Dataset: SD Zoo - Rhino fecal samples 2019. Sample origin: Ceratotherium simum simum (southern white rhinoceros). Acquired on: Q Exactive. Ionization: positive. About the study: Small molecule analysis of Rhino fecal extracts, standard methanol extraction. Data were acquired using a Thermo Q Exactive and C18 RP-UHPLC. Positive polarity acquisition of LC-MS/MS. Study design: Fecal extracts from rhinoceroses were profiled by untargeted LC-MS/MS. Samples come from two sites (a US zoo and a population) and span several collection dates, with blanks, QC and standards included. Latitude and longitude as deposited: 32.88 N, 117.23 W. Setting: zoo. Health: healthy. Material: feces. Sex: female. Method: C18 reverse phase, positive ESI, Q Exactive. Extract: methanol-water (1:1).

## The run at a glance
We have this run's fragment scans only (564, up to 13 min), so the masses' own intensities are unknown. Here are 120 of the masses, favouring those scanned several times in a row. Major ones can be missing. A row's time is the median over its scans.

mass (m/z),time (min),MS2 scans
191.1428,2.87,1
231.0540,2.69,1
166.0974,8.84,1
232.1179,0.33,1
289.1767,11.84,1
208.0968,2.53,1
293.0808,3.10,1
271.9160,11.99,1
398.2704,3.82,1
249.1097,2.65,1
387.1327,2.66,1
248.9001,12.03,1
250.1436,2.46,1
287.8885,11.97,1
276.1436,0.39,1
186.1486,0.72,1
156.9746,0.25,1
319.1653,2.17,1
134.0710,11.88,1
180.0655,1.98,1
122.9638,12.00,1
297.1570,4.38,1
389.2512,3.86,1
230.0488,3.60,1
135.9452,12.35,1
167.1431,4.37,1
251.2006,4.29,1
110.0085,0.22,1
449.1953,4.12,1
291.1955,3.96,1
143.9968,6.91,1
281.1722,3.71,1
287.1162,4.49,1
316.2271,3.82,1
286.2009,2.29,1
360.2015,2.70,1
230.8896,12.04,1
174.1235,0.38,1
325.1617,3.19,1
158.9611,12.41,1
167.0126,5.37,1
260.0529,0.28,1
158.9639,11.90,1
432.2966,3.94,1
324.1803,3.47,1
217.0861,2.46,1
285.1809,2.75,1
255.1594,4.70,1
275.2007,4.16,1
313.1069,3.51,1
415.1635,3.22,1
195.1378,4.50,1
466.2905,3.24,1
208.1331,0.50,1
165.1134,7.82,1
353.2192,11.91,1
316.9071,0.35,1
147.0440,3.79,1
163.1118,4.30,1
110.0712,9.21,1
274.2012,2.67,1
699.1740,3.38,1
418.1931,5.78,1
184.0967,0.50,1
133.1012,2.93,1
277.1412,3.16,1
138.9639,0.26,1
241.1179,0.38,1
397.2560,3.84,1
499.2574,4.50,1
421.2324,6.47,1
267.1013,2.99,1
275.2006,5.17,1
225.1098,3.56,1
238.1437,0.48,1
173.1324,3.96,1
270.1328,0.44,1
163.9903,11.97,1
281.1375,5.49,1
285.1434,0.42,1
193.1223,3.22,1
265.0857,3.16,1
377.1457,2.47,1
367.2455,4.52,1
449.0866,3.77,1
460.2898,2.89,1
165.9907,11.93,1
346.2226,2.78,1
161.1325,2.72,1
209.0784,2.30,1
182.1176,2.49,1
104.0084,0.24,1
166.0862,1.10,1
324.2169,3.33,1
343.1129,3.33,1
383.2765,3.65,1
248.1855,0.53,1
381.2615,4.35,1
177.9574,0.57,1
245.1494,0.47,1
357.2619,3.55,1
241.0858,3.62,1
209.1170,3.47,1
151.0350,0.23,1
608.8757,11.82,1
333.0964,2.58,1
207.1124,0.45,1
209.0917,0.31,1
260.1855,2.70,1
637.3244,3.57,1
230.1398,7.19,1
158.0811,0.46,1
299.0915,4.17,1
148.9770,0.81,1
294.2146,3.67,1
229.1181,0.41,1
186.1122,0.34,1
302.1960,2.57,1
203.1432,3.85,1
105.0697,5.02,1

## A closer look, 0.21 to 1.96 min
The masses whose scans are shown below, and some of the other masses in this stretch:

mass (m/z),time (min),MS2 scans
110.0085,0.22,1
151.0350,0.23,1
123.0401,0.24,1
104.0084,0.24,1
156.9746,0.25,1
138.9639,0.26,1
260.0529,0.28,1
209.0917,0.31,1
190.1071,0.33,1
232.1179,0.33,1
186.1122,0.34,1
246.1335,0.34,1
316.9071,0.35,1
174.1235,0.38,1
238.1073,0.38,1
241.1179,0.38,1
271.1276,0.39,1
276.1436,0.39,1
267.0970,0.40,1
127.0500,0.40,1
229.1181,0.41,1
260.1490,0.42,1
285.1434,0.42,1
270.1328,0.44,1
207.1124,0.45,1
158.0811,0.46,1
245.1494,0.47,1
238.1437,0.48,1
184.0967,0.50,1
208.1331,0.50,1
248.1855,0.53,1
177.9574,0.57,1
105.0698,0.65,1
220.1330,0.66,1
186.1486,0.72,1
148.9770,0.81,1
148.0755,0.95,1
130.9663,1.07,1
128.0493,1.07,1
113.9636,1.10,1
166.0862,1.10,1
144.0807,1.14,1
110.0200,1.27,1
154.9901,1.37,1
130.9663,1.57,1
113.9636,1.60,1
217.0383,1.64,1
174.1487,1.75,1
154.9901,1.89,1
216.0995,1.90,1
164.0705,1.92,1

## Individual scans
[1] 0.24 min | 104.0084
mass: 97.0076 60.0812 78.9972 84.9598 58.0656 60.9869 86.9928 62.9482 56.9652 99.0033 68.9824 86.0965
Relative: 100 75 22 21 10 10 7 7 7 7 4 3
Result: No confident match or formula.

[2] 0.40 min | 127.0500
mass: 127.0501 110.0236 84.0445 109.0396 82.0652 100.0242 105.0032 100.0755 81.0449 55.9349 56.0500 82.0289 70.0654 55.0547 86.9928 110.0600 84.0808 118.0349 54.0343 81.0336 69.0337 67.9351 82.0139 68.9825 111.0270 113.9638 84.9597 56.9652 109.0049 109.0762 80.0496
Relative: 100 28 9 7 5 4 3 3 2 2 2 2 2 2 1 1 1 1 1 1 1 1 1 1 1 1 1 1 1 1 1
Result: [M+H]+ of C5H6N2O2. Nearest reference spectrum Thymine, Cc1cnc(O)nc1O; the fit is partial, so an isomer is as likely.
Assigned peaks: 54.0343 C3H4N+ loss of C2H3NO2; 56.0500 C3H6N+ loss of C2HNO2; 81.0449 C4H5N2+ loss of CH2O2; 82.0289 C4H4NO+ loss of CH3NO; 84.0445 C4H6NO+ loss of HNCO; 109.0396 C5H5N2O+ loss of H2O; 110.0236 C5H4NO2+ loss of NH3; 127.0501 precursor

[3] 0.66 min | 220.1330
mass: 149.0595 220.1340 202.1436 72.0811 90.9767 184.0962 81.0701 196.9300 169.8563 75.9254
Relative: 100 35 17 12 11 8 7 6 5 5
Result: C13H18NO2+; most likely C13H17NO2 as [M+H]+. No structure assigned.
Possible structures for C13H17NO2 [M+H]+ (probability): methyl 4-(pyrrolidin-1-ylmethyl)benzoate, COC(=O)c1ccc(CN2CCCC2)cc1 0.14; something else 0.86
Assigned peaks: 72.0811 C4H10N+; 81.0701 C6H9+; 149.0595 C9H9O2+ loss of C4H9N; 220.1340 precursor

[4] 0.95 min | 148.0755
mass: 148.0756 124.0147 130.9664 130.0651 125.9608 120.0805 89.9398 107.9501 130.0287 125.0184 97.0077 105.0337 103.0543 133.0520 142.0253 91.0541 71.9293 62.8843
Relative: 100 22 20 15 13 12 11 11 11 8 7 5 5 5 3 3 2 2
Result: C9H10NO+; most likely C9H9NO as [M+H]+. No structure assigned.

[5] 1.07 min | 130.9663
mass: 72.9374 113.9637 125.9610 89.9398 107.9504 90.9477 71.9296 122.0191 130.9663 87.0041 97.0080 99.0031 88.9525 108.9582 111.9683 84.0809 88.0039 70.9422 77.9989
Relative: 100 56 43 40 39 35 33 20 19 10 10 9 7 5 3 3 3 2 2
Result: Reads as iron adduct ion (FeC2H5NO2+).

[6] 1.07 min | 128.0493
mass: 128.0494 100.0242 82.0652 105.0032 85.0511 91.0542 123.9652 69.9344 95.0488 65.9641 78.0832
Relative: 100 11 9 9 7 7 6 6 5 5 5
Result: Tentative composition C9H6N+. Another ion of the same compound would help confirm this.

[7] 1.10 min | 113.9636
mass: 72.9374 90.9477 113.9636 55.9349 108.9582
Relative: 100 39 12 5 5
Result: Likely inorganic or metal-containing ion.

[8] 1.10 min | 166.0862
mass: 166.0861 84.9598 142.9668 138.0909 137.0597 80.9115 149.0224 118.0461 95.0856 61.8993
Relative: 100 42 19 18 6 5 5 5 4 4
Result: Ion formula C9H12NO2+; adduct and structure open. A better scan would help confirm this.

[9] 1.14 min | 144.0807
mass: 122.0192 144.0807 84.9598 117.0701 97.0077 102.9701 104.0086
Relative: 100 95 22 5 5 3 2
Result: Tentative composition C10H10N+. Possibly formed in the source. Some main peaks are unassigned, so the spectrum may be mixed.

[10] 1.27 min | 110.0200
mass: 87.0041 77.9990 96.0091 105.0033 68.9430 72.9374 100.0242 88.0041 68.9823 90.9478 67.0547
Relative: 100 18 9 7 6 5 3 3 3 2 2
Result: Likely inorganic or metal-containing ion.

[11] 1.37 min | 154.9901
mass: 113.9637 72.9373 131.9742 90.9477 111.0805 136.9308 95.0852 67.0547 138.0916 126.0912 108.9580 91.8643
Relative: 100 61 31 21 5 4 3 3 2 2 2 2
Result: Likely inorganic or metal-containing ion.

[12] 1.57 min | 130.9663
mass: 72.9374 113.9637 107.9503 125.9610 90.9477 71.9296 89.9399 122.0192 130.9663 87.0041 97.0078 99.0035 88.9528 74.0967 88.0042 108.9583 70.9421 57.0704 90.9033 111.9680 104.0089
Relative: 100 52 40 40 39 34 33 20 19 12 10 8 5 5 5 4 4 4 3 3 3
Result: Likely inorganic or metal-containing ion.

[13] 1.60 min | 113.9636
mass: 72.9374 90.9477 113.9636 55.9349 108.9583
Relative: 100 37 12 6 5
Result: Likely inorganic or metal-containing ion.

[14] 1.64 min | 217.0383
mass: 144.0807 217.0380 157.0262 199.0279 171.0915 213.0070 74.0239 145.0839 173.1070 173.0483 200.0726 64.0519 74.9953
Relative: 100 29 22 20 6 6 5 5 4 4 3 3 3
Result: Precursor loses H2O to 199.0279. Low-mass fragments fit 74.0239 C2H4NO2+.

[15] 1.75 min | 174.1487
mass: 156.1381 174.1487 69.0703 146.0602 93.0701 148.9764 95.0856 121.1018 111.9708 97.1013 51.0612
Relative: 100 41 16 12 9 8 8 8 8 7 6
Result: [M+H]+ of C9H19NO2; best candidate, uncertain: 9-aminononanoic acid, NCCCCCCCCC(=O)O.
Possible structures for C9H19NO2 [M+H]+ (probability): 9-aminononanoic acid, NCCCCCCCCC(=O)O 0.65; something else 0.35
Assigned peaks: 69.0703 C5H9+; 93.0701 C7H9+; 95.0856 C7H11+; 97.1013 C7H13+ loss of C2H7NO2; 121.1018 C9H13+ loss of 2 H2O + NH3; 156.1381 C9H18NO+ loss of H2O; 174.1487 precursor

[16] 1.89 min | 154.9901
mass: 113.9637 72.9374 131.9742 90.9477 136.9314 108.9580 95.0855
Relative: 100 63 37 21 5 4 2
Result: Likely inorganic or metal-containing ion.

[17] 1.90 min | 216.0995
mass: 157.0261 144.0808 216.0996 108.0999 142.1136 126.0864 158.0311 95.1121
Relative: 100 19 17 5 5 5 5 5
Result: C11H15NNaO2+; most likely C11H15NO2 as [M+Na]+. No structure assigned.
Assigned peaks: 144.0808 C10H10N+; 157.0261 C8H6NaO2+ loss of C3H9N; 216.0996 precursor

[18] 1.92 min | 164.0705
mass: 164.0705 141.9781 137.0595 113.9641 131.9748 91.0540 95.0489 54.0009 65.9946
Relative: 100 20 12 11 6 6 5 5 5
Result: Ion formula C9H10NO2+; adduct and structure open. A better scan would help confirm this.

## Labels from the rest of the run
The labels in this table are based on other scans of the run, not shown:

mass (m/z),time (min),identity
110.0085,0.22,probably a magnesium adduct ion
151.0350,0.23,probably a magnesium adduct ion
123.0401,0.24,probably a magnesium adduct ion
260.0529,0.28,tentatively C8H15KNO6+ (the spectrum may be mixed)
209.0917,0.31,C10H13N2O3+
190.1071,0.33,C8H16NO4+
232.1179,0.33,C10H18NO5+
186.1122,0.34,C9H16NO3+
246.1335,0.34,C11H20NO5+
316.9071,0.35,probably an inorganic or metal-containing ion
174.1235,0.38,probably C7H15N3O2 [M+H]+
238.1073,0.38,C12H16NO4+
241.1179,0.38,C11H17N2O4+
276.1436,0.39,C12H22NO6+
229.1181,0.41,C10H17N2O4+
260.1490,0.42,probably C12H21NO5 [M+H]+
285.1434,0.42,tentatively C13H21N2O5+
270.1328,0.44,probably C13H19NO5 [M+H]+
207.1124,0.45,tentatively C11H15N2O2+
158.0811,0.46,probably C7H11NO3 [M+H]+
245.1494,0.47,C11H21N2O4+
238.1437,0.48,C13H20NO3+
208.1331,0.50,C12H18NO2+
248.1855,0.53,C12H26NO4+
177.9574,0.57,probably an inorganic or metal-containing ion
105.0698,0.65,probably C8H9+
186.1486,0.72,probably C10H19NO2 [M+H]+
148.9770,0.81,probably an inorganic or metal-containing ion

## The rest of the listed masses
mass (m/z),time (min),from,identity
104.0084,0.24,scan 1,not assigned
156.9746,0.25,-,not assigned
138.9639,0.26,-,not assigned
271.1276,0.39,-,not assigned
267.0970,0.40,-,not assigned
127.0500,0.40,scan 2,"tentatively Thymine or an isomer, C5H6N2O2 [M+H]+"
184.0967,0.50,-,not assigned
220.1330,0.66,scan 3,probably C13H17NO2 [M+H]+
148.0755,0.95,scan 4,probably C9H9NO [M+H]+
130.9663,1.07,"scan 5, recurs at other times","probably an iron adduct ion (perhaps background, or a peak's tail)"
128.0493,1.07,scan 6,tentatively C9H6N+
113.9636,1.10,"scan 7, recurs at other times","probably an inorganic or metal-containing ion (perhaps background, or a peak's tail)"
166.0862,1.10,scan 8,probably C9H12NO2+
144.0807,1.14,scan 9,tentatively C10H10N+ (the spectrum may be mixed)
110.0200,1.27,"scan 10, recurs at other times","probably an inorganic or metal-containing ion (perhaps background, or a peak's tail)"
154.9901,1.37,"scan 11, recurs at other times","probably an inorganic or metal-containing ion (perhaps background, or a peak's tail)"
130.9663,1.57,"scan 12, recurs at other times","probably an inorganic or metal-containing ion (perhaps background, or a peak's tail)"
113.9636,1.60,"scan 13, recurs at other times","probably an inorganic or metal-containing ion (perhaps background, or a peak's tail)"
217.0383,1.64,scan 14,not assigned
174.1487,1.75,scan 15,"tentatively 9-aminononanoic acid, C9H19NO2 [M+H]+"
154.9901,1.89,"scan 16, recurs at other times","probably an inorganic or metal-containing ion (perhaps background, or a peak's tail)"
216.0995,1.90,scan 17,probably C11H15NO2 [M+Na]+
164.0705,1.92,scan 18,probably C9H10NO2+